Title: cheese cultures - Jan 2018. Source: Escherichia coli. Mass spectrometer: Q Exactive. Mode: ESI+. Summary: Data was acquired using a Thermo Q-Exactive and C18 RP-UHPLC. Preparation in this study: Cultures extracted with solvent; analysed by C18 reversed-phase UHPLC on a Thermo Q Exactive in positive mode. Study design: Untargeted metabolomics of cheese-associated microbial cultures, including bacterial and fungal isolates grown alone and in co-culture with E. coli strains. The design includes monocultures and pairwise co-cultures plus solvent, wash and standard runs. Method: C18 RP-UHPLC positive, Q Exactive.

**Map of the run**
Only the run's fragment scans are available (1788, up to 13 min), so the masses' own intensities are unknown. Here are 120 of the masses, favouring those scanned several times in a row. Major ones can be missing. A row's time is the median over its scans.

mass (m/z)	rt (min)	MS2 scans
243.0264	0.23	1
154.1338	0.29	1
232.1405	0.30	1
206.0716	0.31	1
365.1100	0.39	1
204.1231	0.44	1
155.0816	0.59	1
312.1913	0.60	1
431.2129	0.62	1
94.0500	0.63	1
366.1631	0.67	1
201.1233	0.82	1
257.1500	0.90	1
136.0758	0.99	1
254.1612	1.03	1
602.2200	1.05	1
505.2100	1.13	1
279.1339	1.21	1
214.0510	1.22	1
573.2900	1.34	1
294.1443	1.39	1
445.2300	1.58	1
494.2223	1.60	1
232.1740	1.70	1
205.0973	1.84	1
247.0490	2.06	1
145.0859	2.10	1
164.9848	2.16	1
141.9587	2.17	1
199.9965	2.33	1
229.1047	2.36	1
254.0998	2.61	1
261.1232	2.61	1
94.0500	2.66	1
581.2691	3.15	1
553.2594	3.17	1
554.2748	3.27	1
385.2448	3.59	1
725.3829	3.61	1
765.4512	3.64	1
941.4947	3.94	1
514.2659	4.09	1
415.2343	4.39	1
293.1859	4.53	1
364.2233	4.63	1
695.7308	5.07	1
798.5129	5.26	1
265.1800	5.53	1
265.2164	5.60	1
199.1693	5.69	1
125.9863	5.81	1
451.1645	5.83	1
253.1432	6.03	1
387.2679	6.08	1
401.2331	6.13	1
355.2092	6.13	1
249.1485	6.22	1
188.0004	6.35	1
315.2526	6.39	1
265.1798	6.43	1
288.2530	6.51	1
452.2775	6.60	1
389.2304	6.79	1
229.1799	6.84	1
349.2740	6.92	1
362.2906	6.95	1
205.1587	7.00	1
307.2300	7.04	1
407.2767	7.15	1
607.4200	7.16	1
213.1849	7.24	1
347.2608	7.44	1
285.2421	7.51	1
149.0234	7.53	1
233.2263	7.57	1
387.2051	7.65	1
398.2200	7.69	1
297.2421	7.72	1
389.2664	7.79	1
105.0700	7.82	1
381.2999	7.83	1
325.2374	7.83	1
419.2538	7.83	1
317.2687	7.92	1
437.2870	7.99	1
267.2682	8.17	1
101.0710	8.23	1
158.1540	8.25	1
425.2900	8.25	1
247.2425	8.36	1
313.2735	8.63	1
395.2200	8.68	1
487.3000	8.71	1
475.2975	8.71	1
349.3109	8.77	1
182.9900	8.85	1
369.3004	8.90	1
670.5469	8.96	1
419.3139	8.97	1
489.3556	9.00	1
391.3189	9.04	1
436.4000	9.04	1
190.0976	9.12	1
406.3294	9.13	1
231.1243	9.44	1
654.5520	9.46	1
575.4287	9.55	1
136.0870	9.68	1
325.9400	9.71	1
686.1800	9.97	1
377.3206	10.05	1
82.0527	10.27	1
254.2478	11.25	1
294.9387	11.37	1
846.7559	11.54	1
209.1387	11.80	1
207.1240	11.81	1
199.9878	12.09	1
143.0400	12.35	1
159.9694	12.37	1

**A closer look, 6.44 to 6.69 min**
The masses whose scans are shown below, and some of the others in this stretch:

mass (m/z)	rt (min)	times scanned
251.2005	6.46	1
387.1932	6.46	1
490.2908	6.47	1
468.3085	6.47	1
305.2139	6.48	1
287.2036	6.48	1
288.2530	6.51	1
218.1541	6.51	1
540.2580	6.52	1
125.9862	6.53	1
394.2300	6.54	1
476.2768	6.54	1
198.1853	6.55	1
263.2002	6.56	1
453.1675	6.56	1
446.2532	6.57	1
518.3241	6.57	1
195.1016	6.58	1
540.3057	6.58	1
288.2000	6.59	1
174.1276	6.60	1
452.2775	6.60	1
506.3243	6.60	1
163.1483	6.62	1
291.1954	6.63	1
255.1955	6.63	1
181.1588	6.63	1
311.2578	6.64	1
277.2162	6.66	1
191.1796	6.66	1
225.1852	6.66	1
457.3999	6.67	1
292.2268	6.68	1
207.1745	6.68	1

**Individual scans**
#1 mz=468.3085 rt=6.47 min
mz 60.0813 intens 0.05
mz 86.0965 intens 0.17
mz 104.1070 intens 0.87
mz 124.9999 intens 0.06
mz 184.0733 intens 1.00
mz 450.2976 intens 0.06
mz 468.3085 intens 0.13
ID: Fragments are those of a lysophosphatidylcholine. Mass fits LPC 14:0, C22H46NO7P, as [M+H]+.
Peaks: m/z 60.0813 C3H10N+ | m/z 86.0965 C5H12N+ | m/z 104.1070 C5H14NO+ | m/z 124.9999 C2H6O4P+ | m/z 184.0733 C5H15NO4P+ | m/z 450.2976 C22H45NO6P+ (H2O lost) | m/z 468.3085 precursor

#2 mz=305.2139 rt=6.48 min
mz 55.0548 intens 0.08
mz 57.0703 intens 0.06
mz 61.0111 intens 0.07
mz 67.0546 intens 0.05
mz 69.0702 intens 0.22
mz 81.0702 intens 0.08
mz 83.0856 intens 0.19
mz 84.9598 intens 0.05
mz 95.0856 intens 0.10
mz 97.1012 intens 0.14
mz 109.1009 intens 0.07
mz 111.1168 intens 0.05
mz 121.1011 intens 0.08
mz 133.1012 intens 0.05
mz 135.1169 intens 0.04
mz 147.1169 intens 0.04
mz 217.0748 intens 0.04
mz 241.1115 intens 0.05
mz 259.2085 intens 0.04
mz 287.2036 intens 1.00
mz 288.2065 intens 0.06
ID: Ion C16H33O3S+, likely [M+H]+ of C16H32O3S; structure open.
Peaks: m/z 55.0548 C4H7+ | m/z 57.0703 C4H9+ | m/z 61.0111 C2H5S+ | m/z 67.0546 C5H7+ | m/z 69.0702 C5H9+ | m/z 81.0702 C6H9+ | m/z 83.0856 C6H11+ | m/z 95.0856 C7H11+ | m/z 97.1012 C7H13+ | m/z 109.1009 C8H13+ | m/z 111.1168 C8H15+ | m/z 121.1011 C9H13+ | m/z 133.1012 C10H13+ | m/z 135.1169 C10H15+ | m/z 147.1169 C11H15+ | m/z 259.2085 C15H31OS+ (CH2O2 lost) | m/z 287.2036 C16H31O2S+ (H2O lost)

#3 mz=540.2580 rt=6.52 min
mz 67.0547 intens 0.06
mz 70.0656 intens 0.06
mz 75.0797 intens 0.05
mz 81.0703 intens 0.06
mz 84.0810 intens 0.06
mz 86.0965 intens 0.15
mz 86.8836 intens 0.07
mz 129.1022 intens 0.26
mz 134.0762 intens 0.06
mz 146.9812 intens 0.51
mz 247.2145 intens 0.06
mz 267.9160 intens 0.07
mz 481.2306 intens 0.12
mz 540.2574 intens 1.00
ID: Small ions: 129.1022 C6H13N2O+, 86.0965 C5H12N+, 84.0810 C5H10N+, 81.0703 C6H9+, 70.0656 C4H8N+, 67.0547 C5H7+.

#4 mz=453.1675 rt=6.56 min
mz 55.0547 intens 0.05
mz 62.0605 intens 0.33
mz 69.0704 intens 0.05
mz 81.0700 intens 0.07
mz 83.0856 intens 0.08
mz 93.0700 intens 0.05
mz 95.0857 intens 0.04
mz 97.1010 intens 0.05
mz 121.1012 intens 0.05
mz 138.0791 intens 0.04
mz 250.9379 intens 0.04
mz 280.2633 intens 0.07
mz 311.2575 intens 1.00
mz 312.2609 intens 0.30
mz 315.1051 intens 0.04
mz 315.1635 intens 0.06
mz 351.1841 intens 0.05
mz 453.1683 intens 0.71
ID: Small ions: 121.1012 C9H13+, 83.0856 C6H11+, 81.0700 C6H9+, 62.0605 C2H8NO+.

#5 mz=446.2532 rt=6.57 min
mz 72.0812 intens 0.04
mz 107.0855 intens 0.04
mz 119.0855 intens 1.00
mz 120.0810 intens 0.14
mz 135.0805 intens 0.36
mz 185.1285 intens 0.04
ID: Ion C25H36NO6+, likely [M+NH4]+ of C25H32O6; structure open.
Peaks: m/z 107.0855 C8H11+ | m/z 119.0855 C9H11+ | m/z 135.0805 C9H11O+
Structure candidates for C25H32O6 [M+NH4]+, most likely first: Cc1ccc(C2OC(C(O)CO)C3OC(c4ccc(C)c(C)c4)OC(C)C3O2)cc1C 13% | Cc1ccc(C2OC3COC(c4ccc(C(C)C)cc4)OC3C(C(O)CO)O2)cc1C 9% | Cc1ccc(C2OCC3OC(c4ccc(C(C)C)cc4)OC(C(O)CO)C3O2)cc1C 5% | other 73%

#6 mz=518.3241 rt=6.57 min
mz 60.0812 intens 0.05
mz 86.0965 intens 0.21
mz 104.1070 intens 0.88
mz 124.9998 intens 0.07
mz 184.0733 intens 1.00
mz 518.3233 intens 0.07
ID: lysophosphatidylcholine; LPC 18:3; C26H48NO7P; [M+H]+.
Peaks: m/z 60.0812 C3H10N+ | m/z 86.0965 C5H12N+ | m/z 104.1070 C5H14NO+ | m/z 124.9998 C2H6O4P+ | m/z 184.0733 C5H15NO4P+ | m/z 518.3233 precursor

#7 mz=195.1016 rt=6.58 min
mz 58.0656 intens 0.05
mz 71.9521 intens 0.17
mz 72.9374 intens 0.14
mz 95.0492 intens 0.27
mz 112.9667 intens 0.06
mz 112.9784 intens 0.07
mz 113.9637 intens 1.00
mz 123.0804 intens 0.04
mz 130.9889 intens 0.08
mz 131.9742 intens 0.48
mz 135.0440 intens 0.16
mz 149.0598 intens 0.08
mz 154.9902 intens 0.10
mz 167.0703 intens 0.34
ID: Ion C11H15O3+, likely [M+H]+ of C11H14O3; structure open. Much of the strong signal is not assigned to this ion.

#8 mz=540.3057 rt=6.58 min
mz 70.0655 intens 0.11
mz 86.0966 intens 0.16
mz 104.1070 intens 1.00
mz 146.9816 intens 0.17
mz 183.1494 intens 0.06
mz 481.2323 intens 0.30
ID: Appears at about the same time as scan 6, and the two masses fit one molecule, C26H48NO7P, as [M+H]+ there and [M+Na]+ here. The ion is then C26H48NNaO7P+.
Peaks: m/z 70.0655 C4H8N+ | m/z 86.0966 C5H12N+ | m/z 104.1070 C5H14NO+ | m/z 146.9816 C2H5NaO4P+ | m/z 481.2323 C23H39NaO7P+ (C3H9N lost)

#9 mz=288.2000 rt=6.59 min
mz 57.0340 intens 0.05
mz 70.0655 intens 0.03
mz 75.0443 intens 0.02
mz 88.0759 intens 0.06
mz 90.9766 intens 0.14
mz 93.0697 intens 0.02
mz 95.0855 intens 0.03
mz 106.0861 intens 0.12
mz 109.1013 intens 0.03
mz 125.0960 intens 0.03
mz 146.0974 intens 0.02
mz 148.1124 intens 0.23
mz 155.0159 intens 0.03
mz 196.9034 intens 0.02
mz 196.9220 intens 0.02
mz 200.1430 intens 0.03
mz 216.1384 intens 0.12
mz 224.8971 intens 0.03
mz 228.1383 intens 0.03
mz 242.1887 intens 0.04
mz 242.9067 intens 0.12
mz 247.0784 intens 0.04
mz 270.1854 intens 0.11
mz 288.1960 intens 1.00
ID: Small ions: 125.0960 C8H13O+, 109.1013 C8H13+, 106.0861 C4H12NO2+, 95.0855 C7H11+, 88.0759 C4H10NO+, 75.0443 C3H7O2+, 70.0655 C4H8N+, 57.0340 C3H5O+.

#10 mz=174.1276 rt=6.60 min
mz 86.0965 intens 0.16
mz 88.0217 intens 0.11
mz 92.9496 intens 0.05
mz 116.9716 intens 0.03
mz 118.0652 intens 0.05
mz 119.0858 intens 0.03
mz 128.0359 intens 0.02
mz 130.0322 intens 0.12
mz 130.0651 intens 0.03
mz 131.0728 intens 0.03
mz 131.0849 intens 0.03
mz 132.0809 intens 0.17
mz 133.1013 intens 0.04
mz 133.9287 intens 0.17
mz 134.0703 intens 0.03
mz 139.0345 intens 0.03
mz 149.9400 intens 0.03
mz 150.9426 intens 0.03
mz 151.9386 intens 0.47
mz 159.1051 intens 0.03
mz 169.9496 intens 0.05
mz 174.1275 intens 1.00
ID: Best ion formula, uncertain: C12H16N+.

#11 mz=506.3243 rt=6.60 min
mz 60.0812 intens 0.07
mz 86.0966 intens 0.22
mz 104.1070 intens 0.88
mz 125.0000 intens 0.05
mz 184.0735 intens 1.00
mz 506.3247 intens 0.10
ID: Fragments are those of a lysophosphatidylcholine. Mass fits LPC 17:2, C25H48NO7P, as [M+H]+. Double-bond position and branching are not determined.
Peaks: m/z 60.0812 C3H10N+ | m/z 86.0966 C5H12N+ | m/z 104.1070 C5H14NO+ | m/z 125.0000 C2H6O4P+ | m/z 184.0735 C5H15NO4P+ | m/z 506.3247 precursor

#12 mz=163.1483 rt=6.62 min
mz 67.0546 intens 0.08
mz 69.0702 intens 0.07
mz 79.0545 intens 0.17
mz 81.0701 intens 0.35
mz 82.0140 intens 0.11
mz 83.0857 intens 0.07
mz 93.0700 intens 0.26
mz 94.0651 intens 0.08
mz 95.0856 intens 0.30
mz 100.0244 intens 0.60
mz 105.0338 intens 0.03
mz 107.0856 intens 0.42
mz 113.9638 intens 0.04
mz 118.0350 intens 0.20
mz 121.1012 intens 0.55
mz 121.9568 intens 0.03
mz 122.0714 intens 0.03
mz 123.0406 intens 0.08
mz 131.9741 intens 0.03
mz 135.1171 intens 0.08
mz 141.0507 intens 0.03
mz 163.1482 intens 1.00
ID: Ion formula C12H19+; adduct and structure open.
Peaks: m/z 67.0546 C5H7+ (C7H12 lost) | m/z 69.0702 C5H9+ (C7H10 lost) | m/z 79.0545 C6H7+ (C6H12 lost) | m/z 81.0701 C6H9+ (C6H10 lost) | m/z 83.0857 C6H11+ (C6H8 lost) | m/z 93.0700 C7H9+ (C5H10 lost) | m/z 95.0856 C7H11+ (C5H8 lost) | m/z 107.0856 C8H11+ (C4H8 lost) | m/z 121.1012 C9H13+ (C3H6 lost) | m/z 135.1171 C10H15+ (C2H4 lost) | m/z 163.1482 precursor

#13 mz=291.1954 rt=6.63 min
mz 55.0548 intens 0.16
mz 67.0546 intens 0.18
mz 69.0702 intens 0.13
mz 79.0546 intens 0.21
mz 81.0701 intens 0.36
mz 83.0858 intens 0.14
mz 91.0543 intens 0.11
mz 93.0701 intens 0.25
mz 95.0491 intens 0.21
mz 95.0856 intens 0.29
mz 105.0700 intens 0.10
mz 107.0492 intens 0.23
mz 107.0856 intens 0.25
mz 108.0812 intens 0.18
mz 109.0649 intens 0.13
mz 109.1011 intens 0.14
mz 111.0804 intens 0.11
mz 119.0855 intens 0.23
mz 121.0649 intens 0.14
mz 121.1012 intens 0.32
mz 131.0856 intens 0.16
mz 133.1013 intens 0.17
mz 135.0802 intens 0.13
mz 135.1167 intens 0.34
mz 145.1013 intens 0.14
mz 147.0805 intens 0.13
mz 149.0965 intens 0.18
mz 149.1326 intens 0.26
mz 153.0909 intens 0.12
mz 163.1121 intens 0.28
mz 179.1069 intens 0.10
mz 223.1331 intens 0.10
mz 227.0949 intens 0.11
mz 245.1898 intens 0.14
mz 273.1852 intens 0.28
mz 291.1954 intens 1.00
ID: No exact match. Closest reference: FA 18:3;O2 ([M+H-H2O]+ 293.2111), shifted by -2.0157 (-H2). Ion formula C18H27O3+. The scaffold is a hypothesis.
Peaks: m/z 55.0548 C4H7+ | m/z 67.0546 C5H7+ | m/z 69.0702 C5H9+ | m/z 79.0546 C6H7+ | m/z 81.0701 C6H9+ | m/z 83.0858 C6H11+ | m/z 91.0543 C7H7+ | m/z 93.0701 C7H9+ | m/z 95.0491 C6H7O+ | m/z 95.0856 C7H11+ | m/z 105.0700 C8H9+ | m/z 107.0492 C7H7O+ | m/z 107.0856 C8H11+ | m/z 109.0649 C7H9O+ | m/z 109.1011 C8H13+ | m/z 111.0804 C7H11O+ | m/z 119.0855 C9H11+ | m/z 121.0649 C8H9O+ | m/z 121.1012 C9H13+ | m/z 131.0856 C10H11+ | m/z 133.1013 C10H13+ | m/z 135.0802 C9H11O+ | m/z 135.1167 C10H15+ | m/z 145.1013 C11H13+ | m/z 147.0805 C10H11O+ | m/z 149.0965 C10H13O+ | m/z 153.0909 C9H13O2+ | m/z 163.1121 C11H15O+ | m/z 223.1331 C13H19O3+ (C5H8 lost) | m/z 273.1852 C18H25O2+ (H2O lost) | m/z 291.1954 precursor

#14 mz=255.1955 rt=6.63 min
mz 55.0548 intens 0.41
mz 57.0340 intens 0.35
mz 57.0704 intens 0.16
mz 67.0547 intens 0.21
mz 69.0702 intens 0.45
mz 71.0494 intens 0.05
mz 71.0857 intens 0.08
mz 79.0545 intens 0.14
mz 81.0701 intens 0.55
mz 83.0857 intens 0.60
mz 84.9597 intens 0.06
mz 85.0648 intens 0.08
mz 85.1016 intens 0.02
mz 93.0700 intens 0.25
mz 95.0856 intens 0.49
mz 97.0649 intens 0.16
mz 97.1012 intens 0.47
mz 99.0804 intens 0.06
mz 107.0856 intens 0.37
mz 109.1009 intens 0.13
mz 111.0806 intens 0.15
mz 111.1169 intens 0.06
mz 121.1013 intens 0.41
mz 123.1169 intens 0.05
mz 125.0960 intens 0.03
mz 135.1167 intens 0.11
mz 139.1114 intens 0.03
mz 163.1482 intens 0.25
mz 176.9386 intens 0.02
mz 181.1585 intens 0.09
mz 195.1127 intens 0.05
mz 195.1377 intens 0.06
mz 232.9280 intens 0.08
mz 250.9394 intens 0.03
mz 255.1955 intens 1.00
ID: Tentatively the lipid MG 12:1 (C15H28O4, [M+H-H2O]+).
Peaks: m/z 55.0548 C4H7+ | m/z 57.0340 C3H5O+ | m/z 57.0704 C4H9+ | m/z 67.0547 C5H7+ | m/z 69.0702 C5H9+ | m/z 71.0494 C4H7O+ | m/z 71.0857 C5H11+ | m/z 79.0545 C6H7+ | m/z 81.0701 C6H9+ | m/z 83.0857 C6H11+ | m/z 85.0648 C5H9O+ | m/z 85.1016 C6H13+ | m/z 93.0700 C7H9+ | m/z 95.0856 C7H11+ | m/z 97.0649 C6H9O+ | m/z 97.1012 C7H13+ | m/z 99.0804 C6H11O+ | m/z 107.0856 C8H11+ | m/z 109.1009 C8H13+ | m/z 111.0806 C7H11O+ | m/z 111.1169 C8H15+ | m/z 121.1013 C9H13+ | m/z 123.1169 C9H15+ | m/z 125.0960 C8H13O+ | m/z 135.1167 C10H15+ | m/z 139.1114 C9H15O+ | m/z 163.1482 C12H19+ (C3H8O3 lost) | m/z 181.1585 C12H21O+ (C3H6O2 lost) | m/z 195.1377 C12H19O2+ (C3H8O lost) | m/z 255.1955 precursor

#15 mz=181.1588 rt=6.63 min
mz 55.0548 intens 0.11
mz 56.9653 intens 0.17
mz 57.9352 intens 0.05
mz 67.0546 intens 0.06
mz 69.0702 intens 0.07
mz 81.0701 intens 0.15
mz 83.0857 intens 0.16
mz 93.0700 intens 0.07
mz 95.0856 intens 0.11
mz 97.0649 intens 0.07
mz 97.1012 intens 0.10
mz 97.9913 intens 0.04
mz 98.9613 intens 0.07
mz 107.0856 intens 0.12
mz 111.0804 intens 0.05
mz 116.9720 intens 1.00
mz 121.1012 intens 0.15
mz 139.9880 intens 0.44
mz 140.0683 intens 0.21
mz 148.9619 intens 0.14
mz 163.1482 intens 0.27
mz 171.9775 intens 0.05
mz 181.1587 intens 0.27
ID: Ion formula C12H21O+; adduct and structure open. Much of the strong signal is not assigned to this ion.

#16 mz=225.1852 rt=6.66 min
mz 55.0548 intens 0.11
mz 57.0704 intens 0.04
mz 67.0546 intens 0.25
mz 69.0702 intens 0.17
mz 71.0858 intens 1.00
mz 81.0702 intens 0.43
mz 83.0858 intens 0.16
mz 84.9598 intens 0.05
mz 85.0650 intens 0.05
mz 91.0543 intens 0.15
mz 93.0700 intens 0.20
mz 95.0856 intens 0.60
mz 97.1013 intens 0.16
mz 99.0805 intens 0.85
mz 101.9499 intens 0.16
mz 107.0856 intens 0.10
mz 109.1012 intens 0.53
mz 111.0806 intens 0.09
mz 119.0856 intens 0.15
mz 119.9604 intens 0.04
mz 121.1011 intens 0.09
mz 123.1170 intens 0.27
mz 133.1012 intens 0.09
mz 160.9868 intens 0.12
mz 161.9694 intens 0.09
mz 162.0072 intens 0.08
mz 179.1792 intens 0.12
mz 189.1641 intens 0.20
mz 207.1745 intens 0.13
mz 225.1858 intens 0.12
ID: Ion formula C14H25O2+; adduct and structure open.
Peaks: m/z 55.0548 C4H7+ | m/z 57.0704 C4H9+ | m/z 67.0546 C5H7+ | m/z 69.0702 C5H9+ | m/z 71.0858 C5H11+ | m/z 81.0702 C6H9+ | m/z 83.0858 C6H11+ | m/z 85.0650 C5H9O+ | m/z 91.0543 C7H7+ | m/z 93.0700 C7H9+ | m/z 95.0856 C7H11+ | m/z 97.1013 C7H13+ | m/z 99.0805 C6H11O+ | m/z 107.0856 C8H11+ | m/z 109.1012 C8H13+ | m/z 111.0806 C7H11O+ | m/z 119.0856 C9H11+ | m/z 121.1011 C9H13+ | m/z 123.1170 C9H15+ | m/z 179.1792 C13H23+ (CH2O2 lost) | m/z 189.1641 C14H21+ (2 H2O lost) | m/z 207.1745 C14H23O+ (H2O lost) | m/z 225.1858 precursor

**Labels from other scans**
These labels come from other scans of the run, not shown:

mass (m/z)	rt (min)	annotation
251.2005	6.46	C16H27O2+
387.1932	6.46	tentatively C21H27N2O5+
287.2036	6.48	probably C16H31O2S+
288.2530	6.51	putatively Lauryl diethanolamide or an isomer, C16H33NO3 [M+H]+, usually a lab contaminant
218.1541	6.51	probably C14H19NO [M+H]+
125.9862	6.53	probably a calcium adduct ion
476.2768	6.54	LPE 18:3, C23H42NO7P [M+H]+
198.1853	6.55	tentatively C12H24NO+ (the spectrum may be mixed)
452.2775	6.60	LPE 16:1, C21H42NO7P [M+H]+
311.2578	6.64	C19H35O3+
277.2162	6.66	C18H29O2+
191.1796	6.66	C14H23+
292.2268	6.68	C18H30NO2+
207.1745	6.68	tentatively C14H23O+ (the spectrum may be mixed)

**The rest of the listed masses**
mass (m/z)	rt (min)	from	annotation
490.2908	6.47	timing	probably [M+Na]+ of the molecule that gives 468.3085 (LPC 14:0)
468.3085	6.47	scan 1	LPC 14:0, C22H46NO7P [M+H]+
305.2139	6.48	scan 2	probably C16H32O3S [M+H]+
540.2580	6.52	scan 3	unlabelled
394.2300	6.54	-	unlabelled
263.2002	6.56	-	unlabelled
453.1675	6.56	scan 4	unlabelled
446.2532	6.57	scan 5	probably C25H32O6 [M+NH4]+
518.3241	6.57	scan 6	LPC 18:3, C26H48NO7P [M+H]+
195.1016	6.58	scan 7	probably C11H14O3 [M+H]+ (the spectrum may be mixed)
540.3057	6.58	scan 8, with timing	probably [M+Na]+ of the molecule that gives 518.3241 (LPC 18:3)
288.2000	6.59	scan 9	unlabelled
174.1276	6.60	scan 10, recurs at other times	tentatively C12H16N+ (perhaps background, or a peak's tail)
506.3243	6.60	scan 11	LPC 17:2, C25H48NO7P [M+H]+
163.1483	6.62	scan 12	C12H19+
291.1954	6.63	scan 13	C18H27O3+
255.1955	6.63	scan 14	tentatively MG 12:1, C15H28O4 [M+H-H2O]+
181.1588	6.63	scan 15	probably C12H21O+ (the spectrum may be mixed)
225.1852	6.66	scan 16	C14H25O2+
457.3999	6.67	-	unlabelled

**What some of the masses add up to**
- At 6.47 min, 2 masses probably come from one molecule, LPC 14:0 (C22H46NO7P): 468.3085 [M+H]+ and 490.2908 [M+Na]+.
- At 6.57 min, 2 masses probably come from one molecule, LPC 18:3 (C26H48NO7P): 518.3241 [M+H]+ and 540.3057 [M+Na]+.